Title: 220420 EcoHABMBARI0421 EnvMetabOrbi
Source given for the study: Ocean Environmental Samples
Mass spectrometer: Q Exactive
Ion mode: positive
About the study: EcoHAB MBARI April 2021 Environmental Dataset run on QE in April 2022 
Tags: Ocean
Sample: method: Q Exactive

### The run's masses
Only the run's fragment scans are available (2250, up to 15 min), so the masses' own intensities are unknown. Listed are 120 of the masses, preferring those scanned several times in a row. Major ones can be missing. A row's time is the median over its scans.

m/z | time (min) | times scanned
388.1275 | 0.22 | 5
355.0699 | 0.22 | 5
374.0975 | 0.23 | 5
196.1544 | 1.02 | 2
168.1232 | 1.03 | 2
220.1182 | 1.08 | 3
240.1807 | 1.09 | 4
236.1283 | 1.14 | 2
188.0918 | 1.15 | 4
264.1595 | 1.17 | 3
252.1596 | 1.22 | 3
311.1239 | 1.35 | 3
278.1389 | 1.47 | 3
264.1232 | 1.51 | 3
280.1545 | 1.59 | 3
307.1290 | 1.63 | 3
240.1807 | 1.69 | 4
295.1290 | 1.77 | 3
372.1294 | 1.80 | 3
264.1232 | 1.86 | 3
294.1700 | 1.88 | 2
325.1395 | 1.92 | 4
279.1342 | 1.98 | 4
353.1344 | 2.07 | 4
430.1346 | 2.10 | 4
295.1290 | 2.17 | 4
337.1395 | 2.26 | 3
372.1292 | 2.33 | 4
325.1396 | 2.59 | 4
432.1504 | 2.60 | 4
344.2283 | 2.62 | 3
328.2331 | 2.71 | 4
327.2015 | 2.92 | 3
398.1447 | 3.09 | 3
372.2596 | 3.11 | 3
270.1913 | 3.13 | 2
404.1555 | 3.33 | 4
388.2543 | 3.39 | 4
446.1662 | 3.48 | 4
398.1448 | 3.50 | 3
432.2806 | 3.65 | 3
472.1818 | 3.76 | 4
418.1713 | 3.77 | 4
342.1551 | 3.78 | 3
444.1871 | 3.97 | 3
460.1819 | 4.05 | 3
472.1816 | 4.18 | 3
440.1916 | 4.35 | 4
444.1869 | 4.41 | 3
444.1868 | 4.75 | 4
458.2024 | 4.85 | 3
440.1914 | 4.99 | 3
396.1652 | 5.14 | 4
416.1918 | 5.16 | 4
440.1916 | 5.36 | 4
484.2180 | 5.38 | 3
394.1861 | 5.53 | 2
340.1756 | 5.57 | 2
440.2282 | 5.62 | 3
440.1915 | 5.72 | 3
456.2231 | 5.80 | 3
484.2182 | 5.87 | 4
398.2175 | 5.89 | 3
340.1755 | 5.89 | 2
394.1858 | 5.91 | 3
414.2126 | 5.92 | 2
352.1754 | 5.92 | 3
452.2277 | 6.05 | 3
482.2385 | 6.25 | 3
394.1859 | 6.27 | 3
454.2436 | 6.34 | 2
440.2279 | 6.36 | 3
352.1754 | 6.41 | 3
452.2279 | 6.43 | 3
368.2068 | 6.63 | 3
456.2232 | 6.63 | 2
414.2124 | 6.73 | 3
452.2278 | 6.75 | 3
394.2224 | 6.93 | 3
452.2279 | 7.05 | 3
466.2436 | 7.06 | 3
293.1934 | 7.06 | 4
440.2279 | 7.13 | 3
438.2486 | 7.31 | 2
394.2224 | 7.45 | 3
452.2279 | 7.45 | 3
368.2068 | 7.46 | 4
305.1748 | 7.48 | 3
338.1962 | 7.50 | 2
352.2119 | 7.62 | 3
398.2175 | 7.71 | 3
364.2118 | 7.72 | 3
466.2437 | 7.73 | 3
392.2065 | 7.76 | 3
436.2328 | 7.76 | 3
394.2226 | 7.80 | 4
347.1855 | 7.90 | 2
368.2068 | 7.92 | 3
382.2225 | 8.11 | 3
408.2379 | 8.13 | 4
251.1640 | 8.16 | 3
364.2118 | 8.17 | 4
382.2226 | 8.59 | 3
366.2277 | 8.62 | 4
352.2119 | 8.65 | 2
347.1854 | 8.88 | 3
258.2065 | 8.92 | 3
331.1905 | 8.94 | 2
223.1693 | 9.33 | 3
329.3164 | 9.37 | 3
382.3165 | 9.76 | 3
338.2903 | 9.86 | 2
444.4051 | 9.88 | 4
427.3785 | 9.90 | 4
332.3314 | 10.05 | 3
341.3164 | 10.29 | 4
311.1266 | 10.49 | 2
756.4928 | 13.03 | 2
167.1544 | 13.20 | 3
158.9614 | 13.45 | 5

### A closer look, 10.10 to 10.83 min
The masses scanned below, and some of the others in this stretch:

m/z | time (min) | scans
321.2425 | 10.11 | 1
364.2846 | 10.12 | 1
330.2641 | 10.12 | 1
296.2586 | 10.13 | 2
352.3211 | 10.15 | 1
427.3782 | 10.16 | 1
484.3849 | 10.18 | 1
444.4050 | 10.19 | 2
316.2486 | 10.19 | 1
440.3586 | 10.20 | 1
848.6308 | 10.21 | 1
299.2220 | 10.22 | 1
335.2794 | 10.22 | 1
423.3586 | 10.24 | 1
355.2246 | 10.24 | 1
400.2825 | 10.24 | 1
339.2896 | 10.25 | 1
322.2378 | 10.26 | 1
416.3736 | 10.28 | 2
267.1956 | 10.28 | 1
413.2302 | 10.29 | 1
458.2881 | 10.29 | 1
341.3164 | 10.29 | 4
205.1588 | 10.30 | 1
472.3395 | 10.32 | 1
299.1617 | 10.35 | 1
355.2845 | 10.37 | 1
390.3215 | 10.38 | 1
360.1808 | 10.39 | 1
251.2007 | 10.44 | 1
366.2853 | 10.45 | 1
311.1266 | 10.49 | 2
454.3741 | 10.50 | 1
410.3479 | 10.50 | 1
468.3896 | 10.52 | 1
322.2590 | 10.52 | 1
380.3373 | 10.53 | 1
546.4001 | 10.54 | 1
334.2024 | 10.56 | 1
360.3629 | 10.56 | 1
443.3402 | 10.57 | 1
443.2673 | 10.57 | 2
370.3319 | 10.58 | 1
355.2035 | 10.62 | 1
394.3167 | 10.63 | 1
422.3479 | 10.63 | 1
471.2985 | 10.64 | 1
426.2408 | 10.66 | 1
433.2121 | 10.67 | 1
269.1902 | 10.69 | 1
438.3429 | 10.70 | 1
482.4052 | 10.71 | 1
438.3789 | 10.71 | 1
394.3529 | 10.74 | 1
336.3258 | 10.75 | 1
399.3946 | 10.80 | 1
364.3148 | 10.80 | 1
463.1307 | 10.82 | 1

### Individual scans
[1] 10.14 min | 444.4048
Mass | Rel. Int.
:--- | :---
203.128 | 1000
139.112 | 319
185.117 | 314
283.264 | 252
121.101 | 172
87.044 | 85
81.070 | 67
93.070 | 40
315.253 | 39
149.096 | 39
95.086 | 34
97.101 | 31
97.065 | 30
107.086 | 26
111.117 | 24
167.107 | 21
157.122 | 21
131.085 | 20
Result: C26H54NO4+; most likely C26H50O4 as [M+NH4]+. No structure assigned. Estimated probability 0.91.
Assigned peaks:
  81.070 C6H9+
  87.044 C4H7O2+
  93.070 C7H9+
  121.101 C9H13+
  139.112 C9H15O+
  185.117 C10H17O3+
  203.128 C10H19O4+
  283.264 C18H35O2+ (loss of C8H19NO2)
Chance of each structure for C26H50O4 [M+NH4]+:
  bis (2ethylhexyl) sebacate, CCCCC(CC)COC(=O)CCCCCCCCC(=O)OCC(CC)CCCC, p=0.22
  Dioctyl sebacate, CCCCCCCCOC(=O)CCCCCCCCC(=O)OCCCCCCCC, p=0.08
  not listed, p=0.70

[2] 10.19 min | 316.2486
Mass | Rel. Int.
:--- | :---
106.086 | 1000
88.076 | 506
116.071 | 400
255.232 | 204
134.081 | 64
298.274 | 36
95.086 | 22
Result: Composition C17H34NO4+; not identified further. Estimated probability 1.00.
Assigned peaks:
  88.076 C4H10NO+
  106.086 C4H12NO2+
  116.071 C5H10NO2+
  134.081 C5H12NO3+ (loss of C12H22O)
  255.232 C16H31O2+ (loss of CH3NO2)

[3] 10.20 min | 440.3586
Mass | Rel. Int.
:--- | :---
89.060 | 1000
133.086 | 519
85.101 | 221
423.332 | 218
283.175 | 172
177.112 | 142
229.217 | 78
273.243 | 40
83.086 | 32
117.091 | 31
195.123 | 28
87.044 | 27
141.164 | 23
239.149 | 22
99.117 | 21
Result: C22H50NO7+; most likely C22H46O7 as [M+NH4]+. No structure assigned. Estimated probability 1.00.
Assigned peaks:
  85.101 C6H13+
  89.060 C4H9O2+
  133.086 C6H13O3+
  177.112 C8H17O4+
  229.217 C14H29O2+
  283.175 C12H27O7+ (loss of C10H23N)
  423.332 C22H47O7+ (loss of NH3)
Chance of each structure for C22H46O7 [M+NH4]+:
  CCCCCCCCCCOCCOCCOCCOCCOCCOCCO, p=0.45
  CC(C)CCCCCCCOCCOCCOCCOCCOCCOCCO, p=0.06
  not listed, p=0.49

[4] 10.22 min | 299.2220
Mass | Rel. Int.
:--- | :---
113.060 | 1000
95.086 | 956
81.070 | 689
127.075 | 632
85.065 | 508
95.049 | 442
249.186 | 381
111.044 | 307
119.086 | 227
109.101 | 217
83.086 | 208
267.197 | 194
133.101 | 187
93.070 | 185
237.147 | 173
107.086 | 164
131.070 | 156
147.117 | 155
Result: C17H31O4+; most likely C17H30O4 as [M+H]+. No structure assigned. Estimated probability 0.81.
Assigned peaks:
  81.070 C6H9+
  83.086 C6H11+
  85.065 C5H9O+
  93.070 C7H9+
  95.049 C6H7O+
  95.086 C7H11+
  107.086 C8H11+ (loss of C9H20O4)
  109.101 C8H13+ (loss of C9H18O4)
  111.044 C6H7O2+ (loss of C11H24O2)
  113.060 C6H9O2+ (loss of C11H22O2)
  119.086 C9H11+
  127.075 C7H11O2+ (loss of C10H20O2)
  131.070 C6H11O3+ (loss of C11H20O)
  133.101 C10H13+
  147.117 C11H15+
  249.186 C16H25O2+

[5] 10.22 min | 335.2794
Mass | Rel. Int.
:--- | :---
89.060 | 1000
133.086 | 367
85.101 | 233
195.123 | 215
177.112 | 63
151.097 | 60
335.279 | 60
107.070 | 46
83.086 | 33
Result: C18H39O5+; most likely C18H38O5 as [M+H]+. No structure assigned. Estimated probability 0.99.
Assigned peaks:
  85.101 C6H13+
  107.070 C4H11O3+
  151.097 C6H15O4+ (loss of C12H24O)
  195.123 C8H19O5+ (loss of C10H20)
  335.279 C18H39O5+ (precursor)

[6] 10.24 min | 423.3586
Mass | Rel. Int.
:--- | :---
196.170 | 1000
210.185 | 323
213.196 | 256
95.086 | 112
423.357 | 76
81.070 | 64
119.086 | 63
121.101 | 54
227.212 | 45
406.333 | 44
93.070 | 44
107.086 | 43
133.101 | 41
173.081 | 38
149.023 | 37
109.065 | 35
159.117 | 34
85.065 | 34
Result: Composition C25H47N2O3+; not identified further. Estimated probability 0.95.
Assigned peaks:
  81.070 C6H9+
  93.070 C7H9+
  95.086 C7H11+
  107.086 C8H11+
  119.086 C9H11+
  121.101 C9H13+
  133.101 C10H13+
  196.170 C12H22NO+
  210.185 C13H24NO+
  213.196 C12H25N2O+
  227.212 C13H27N2O+ (loss of C12H20O2)
  406.333 C25H44NO3+ (loss of NH3)
  423.357 C25H47N2O3+ (precursor)

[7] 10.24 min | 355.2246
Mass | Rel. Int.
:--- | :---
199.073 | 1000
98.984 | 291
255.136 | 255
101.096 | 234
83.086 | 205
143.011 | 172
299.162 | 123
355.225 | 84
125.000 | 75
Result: C16H36O6P+; most likely C16H35O6P as [M+H]+. No structure assigned. Estimated probability 0.99.
Assigned peaks:
  83.086 C6H11+
  98.984 H4O4P+
  101.096 C6H13O+
  125.000 C2H6O4P+
  143.011 C2H8O5P+
  199.073 C6H16O5P+ (loss of C10H20O)
  255.136 C10H24O5P+ (loss of C6H12O)
  299.162 C12H28O6P+ (loss of C4H8)
  355.225 C16H36O6P+ (precursor)
Chance of each structure for C16H35O6P [M+H]+:
  CCCCOCCOP(=O)(OCCCC)OCCOCCCC (in silico), p=0.22
  not listed, p=0.78

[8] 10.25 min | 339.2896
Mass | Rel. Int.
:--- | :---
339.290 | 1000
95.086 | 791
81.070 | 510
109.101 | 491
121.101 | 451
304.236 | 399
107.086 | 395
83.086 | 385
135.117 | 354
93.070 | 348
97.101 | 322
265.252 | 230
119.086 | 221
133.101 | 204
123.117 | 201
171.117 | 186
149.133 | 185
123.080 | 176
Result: Composition C21H39O3+; not identified further. Estimated probability 1.00.
Assigned peaks:
  81.070 C6H9+
  83.086 C6H11+
  93.070 C7H9+
  95.086 C7H11+
  97.101 C7H13+
  107.086 C8H11+
  109.101 C8H13+
  119.086 C9H11+
  121.101 C9H13+
  123.080 C8H11O+
  123.117 C9H15+
  133.101 C10H13+
  135.117 C10H15+
  149.133 C11H17+ (loss of C10H22O3)
  171.117 C13H15+
  265.252 C18H33O+ (loss of C3H6O2)
  339.290 C21H39O3+ (precursor)
Chance of each structure for C21H38O3 [M+H]+:
  Glycidyl oleate, CCCCCCCCC=CCCCCCCCC(=O)OCC1CO1, p=0.12
  1,2-dihydroxyhenicosa-12,15-dien-4-one, CCCCCC=CCC=CCCCCCCCC(=O)CC(O)CO, p=0.04
  not listed, p=0.84

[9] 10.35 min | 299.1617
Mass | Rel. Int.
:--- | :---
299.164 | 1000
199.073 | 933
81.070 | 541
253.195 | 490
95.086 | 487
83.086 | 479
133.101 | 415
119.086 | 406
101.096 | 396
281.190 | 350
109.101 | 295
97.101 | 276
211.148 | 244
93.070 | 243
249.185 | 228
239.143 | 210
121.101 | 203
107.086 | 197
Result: Ion formula probably C17H24NaO3+. This ion alone may not settle the call. Estimated probability 0.59.
Assigned peaks:
  81.070 C6H9+
  83.086 C6H11+
  93.070 C7H9+
  95.086 C7H11+
  97.101 C7H13+
  101.096 C6H13O+ (loss of C11H11NaO2)
  107.086 C8H11+ (loss of C9H13NaO3)
  109.101 C8H13+ (loss of C9H11NaO3)
  119.086 C9H11+ (loss of C8H13NaO3)
  121.101 C9H13+ (loss of C8H11NaO3)
  133.101 C10H13+ (loss of C7H11NaO3)
  199.073 C11H12NaO2+ (loss of C6H12O)
  211.148 C16H19+
  239.143 C17H19O+
  299.164 C17H24NaO3+ (precursor)

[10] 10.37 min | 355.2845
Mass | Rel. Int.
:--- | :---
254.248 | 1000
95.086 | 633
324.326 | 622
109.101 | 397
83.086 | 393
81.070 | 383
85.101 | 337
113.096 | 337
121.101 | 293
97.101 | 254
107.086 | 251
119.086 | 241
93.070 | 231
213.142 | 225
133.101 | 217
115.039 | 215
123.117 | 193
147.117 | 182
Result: Small ions: 147.117 C11H15+, 133.101 C10H13+, 123.117 C9H15+, 121.101 C9H13+, 119.086 C9H11+, 115.039 C5H7O3+, 113.096 C7H13O+, 109.101 C8H13+, 107.086 C8H11+, 97.101 C7H13+, 95.086 C7H11+, 93.070 C7H9+, 85.101 C6H13+, 83.086 C6H11+, 81.070 C6H9+. No confident formula. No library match.

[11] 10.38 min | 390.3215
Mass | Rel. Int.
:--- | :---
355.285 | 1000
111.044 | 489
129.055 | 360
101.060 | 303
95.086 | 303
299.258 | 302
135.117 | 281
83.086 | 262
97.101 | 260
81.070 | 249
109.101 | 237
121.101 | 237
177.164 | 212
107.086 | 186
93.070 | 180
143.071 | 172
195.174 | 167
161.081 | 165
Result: Probably MG 18:1;O, C21H40O5, as [M+NH4]+. Estimated probability 0.73.
Assigned peaks:
  81.070 C6H9+
  83.086 C6H11+
  93.070 C7H9+
  95.086 C7H11+
  97.101 C7H13+
  101.060 C5H9O2+
  107.086 C8H11+
  109.101 C8H13+
  111.044 C6H7O2+
  121.101 C9H13+
  129.055 C6H9O3+
  135.117 C10H15+
  143.071 C7H11O3+
  161.081 C7H13O4+
  177.164 C13H21+
  195.174 C13H23O+
  299.258 C18H35O3+ (loss of C3H9NO2)
  355.285 C21H39O4+ (loss of H2O + NH3)

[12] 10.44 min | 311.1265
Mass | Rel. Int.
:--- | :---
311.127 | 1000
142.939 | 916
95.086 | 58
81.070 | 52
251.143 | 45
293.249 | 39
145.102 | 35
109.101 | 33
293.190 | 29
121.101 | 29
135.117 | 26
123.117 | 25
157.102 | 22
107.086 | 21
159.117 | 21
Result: Small ions: 95.086 C7H11+, 81.070 C6H9+. No confident formula. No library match.

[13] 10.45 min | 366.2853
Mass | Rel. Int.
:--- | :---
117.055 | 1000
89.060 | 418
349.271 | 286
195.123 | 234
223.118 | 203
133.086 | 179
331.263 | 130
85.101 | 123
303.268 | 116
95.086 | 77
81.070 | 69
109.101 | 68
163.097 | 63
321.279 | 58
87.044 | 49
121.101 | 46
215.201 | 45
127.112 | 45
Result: C18H40NO6+; most likely C18H36O6 as [M+NH4]+. No structure assigned. Estimated probability 0.88.
Assigned peaks:
  81.070 C6H9+
  85.101 C6H13+
  87.044 C4H7O2+
  89.060 C4H9O2+
  95.086 C7H11+
  109.101 C8H13+
  117.055 C5H9O3+
  121.101 C9H13+
  127.112 C8H15O+
  133.086 C6H13O3+
  163.097 C7H15O4+
  195.123 C8H19O5+ (loss of C10H21NO)
  215.201 C13H27O2+ (loss of C5H13NO4)
  223.118 C9H19O6+ (loss of C9H21N)

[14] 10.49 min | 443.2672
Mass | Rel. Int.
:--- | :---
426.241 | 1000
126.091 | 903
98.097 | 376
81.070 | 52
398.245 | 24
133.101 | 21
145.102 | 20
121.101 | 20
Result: Precursor loses NH3 to 426.241. Small ions: 126.091 C7H12NO+, 98.097 C6H12N+, 81.070 C6H9+. Tentative formulas, best first: C27H36N2NaO2+, score 0.44; C23H40ClN2O4+, score 0.18. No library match.

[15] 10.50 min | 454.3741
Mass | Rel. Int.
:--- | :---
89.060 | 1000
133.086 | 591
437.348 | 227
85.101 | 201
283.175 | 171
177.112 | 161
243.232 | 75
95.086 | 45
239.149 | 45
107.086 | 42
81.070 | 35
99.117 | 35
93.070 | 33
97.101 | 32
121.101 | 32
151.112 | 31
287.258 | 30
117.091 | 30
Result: [M+NH4]+ of C23H48O7; a weak lead is CCCCCCCCCCCOCCOCCOCCOCCOCCOCCO or something close to it. Estimated probability 0.65. Class: Organooxygen compounds.
Assigned peaks:
  85.101 C6H13+
  89.060 C4H9O2+
  95.086 C7H11+
  107.086 C8H11+
  133.086 C6H13O3+
  177.112 C8H17O4+
  239.149 C10H23O6+
  243.232 C15H31O2+
  283.175 C12H27O7+ (loss of C11H25N)
  437.348 C23H49O7+ (loss of NH3)

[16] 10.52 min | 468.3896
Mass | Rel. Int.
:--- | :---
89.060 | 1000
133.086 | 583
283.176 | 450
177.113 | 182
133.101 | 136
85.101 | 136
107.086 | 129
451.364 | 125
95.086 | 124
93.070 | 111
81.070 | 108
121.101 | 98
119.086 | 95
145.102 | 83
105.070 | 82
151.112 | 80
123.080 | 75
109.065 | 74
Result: Ion formula probably C24H54NO7+. This spectrum alone may not be enough to confirm it. Estimated probability 0.63.
Assigned peaks:
  81.070 C6H9+
  85.101 C6H13+
  93.070 C7H9+
  95.086 C7H11+
  105.070 C8H9+
  107.086 C8H11+
  109.065 C7H9O+
  119.086 C9H11+
  121.101 C9H13+
  123.080 C8H11O+
  133.101 C10H13+
  145.102 C11H13+
  151.112 C10H15O+
  283.176 C12H27O7+ (loss of C12H27N)
  451.364 C24H51O7+ (loss of NH3)

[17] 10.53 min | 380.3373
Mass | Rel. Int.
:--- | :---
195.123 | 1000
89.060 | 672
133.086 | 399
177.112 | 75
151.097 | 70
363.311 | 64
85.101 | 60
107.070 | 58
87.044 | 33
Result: [M+NH4]+ of C20H42O5; a weak lead is 3,6,9,12-Tetraoxatetracosan-1-ol, CCCCCCCCCCCCOCCOCCOCCOCCO or something close to it. Estimated probability 0.69. Class: Organooxygen compounds.
Assigned peaks:
  85.101 C6H13+
  107.070 C4H11O3+
  151.097 C6H15O4+
  195.123 C8H19O5+ (loss of C12H27N)
  363.311 C20H43O5+ (loss of NH3)

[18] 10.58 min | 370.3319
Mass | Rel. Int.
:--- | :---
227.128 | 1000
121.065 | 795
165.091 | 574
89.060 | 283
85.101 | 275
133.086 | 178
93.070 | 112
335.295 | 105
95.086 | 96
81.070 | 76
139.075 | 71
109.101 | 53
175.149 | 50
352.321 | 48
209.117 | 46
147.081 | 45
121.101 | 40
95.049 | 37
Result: Ion formula probably C22H44NO3+. Estimated probability 0.69.
Assigned peaks:
  81.070 C6H9+
  85.101 C6H13+
  93.070 C7H9+
  95.086 C7H11+
  109.101 C8H13+
  121.065 C8H9O+
  121.101 C9H13+
  139.075 C8H11O2+
  147.081 C10H11O+
  165.091 C10H13O2+
  175.149 C13H19+
  335.295 C22H39O2+ (loss of H2O + NH3)
  352.321 C22H42NO2+ (loss of H2O)

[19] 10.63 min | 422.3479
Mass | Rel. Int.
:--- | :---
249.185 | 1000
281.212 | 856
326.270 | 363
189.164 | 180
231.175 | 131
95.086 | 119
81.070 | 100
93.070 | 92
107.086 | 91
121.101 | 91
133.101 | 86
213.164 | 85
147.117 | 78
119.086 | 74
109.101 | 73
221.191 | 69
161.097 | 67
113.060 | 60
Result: Small ions: 147.117 C11H15+, 133.101 C10H13+, 121.101 C9H13+, 119.086 C9H11+, 113.060 C6H9O2+, 109.101 C8H13+, 107.086 C8H11+, 95.086 C7H11+, 93.070 C7H9+, 81.070 C6H9+. Tentative formulas, best first: C22H48NO6+, score 0.27. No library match.

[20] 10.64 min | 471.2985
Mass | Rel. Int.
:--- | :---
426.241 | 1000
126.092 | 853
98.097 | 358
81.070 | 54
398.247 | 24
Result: Precursor loses C2H7N to 426.241. Small ions: 126.092 C7H12NO+, 98.097 C6H12N+, 81.070 C6H9+. Tentative formulas, best first: C29H40N2NaO2+, score 0.18; C25H44ClN2O4+, score 0.13. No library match.

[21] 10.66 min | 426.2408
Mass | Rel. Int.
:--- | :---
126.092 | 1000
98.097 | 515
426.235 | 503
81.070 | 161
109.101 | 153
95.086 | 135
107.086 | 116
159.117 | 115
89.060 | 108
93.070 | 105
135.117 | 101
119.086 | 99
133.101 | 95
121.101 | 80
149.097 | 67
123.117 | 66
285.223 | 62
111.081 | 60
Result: Tentative formulas, best first: C22H37NO5P+, score 0.72. The first would be C22H36NO5P as [M+H]+. Assuming C22H37NO5P+: assigned ions: 159.117 C12H15+, 149.097 C10H13O+, 135.117 C10H15+, 133.101 C10H13+, 126.092 C7H12NO+, 123.117 C9H15+, 121.101 C9H13+, 119.086 C9H11+, 111.081 C7H11O+, 109.101 C8H13+, 107.086 C8H11+, 98.097 C6H12N+, 95.086 C7H11+, 93.070 C7H9+, 81.070 C6H9+. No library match.

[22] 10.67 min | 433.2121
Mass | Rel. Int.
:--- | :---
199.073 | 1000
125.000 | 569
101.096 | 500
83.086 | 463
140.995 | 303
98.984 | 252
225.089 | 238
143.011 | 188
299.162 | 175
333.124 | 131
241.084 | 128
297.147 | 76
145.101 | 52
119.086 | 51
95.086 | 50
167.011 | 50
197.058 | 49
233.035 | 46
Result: Small ions: 145.101 C11H13+, 119.086 C9H11+, 101.096 C6H13O+, 95.086 C7H11+, 83.086 C6H11+. No confident formula. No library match.

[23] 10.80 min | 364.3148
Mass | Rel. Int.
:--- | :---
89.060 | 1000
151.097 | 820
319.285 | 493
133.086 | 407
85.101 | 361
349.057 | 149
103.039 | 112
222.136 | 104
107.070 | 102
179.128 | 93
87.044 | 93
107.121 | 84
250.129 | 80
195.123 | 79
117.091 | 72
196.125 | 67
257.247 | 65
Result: Small ions: 151.097 C6H15O4+, 133.086 C6H13O3+, 107.070 C4H11O3+, 103.039 C4H7O3+, 89.060 C4H9O2+, 87.044 C4H7O2+, 85.101 C6H13+. No confident formula. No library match.

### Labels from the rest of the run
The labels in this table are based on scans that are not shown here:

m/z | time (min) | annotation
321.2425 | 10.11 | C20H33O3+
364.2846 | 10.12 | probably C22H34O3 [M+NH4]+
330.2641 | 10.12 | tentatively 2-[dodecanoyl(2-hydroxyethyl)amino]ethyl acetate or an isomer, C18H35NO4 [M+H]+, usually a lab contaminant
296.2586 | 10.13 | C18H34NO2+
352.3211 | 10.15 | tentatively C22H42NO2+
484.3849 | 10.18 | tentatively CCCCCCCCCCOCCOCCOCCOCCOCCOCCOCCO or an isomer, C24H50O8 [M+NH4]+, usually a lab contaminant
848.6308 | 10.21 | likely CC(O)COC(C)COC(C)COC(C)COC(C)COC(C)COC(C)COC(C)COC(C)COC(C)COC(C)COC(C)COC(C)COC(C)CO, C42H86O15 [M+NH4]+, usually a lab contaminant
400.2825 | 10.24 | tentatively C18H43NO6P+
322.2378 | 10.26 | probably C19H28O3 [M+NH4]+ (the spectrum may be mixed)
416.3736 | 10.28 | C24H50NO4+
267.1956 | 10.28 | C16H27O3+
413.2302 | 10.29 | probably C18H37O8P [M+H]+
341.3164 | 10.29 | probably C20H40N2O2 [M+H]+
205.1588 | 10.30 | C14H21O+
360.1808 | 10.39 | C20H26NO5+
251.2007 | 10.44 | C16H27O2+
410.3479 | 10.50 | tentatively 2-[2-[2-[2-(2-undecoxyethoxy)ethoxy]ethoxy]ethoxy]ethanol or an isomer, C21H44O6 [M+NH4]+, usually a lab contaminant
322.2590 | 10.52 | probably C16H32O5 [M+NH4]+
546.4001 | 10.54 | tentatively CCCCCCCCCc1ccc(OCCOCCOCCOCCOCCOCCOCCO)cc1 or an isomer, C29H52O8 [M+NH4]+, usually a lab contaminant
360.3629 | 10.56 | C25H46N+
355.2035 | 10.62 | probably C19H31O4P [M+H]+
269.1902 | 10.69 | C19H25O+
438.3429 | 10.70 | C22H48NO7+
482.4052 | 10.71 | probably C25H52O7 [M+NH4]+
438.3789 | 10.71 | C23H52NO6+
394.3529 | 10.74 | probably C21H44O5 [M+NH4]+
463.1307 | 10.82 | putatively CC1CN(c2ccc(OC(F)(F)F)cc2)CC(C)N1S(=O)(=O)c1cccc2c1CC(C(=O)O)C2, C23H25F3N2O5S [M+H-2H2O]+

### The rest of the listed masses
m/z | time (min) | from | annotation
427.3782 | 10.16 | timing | probably [M+H]+ of the molecule that gives 444.4050 (C26H50O4)
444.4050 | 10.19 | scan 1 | probably C26H50O4 [M+NH4]+
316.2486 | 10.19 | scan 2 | C17H34NO4+
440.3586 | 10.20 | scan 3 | probably C22H46O7 [M+NH4]+
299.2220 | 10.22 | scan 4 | probably C17H30O4 [M+H]+
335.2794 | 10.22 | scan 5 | probably C18H38O5 [M+H]+
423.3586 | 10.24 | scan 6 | C25H47N2O3+
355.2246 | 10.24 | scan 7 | probably C16H35O6P [M+H]+
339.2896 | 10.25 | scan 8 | C21H39O3+
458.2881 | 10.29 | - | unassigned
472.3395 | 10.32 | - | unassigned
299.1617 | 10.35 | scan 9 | tentatively C17H24NaO3+
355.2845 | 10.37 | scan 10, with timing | probably [M+H-H2O]+ of the molecule that gives 390.3215 (likely MG 18:1;O)
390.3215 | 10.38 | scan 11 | likely MG 18:1;O, C21H40O5 [M+NH4]+
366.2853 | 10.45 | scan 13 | probably C18H36O6 [M+NH4]+
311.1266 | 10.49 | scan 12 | unassigned
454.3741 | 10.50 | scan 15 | tentatively CCCCCCCCCCCOCCOCCOCCOCCOCCOCCO or an isomer, C23H48O7 [M+NH4]+, usually a lab contaminant
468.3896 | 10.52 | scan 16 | tentatively C24H54NO7+
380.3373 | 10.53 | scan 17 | tentatively 3,6,9,12-Tetraoxatetracosan-1-ol or an isomer, C20H42O5 [M+NH4]+, usually a lab contaminant
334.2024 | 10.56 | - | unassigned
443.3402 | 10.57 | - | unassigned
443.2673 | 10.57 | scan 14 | unassigned
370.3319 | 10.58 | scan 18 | tentatively C22H44NO3+
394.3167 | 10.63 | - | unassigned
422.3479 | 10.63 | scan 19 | unassigned
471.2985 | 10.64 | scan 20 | unassigned
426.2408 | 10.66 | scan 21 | unassigned
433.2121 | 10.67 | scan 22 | unassigned
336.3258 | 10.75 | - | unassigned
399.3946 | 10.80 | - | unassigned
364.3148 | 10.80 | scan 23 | unassigned

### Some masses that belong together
- At 10.19 min, 2 masses probably come from one molecule, C26H50O4: 444.4050 [M+NH4]+ and 427.3782 [M+H]+.
- At 10.38 min, 2 masses probably come from one molecule, likely MG 18:1;O (C21H40O5): 390.3215 [M+NH4]+ and 355.2845 [M+H-H2O]+.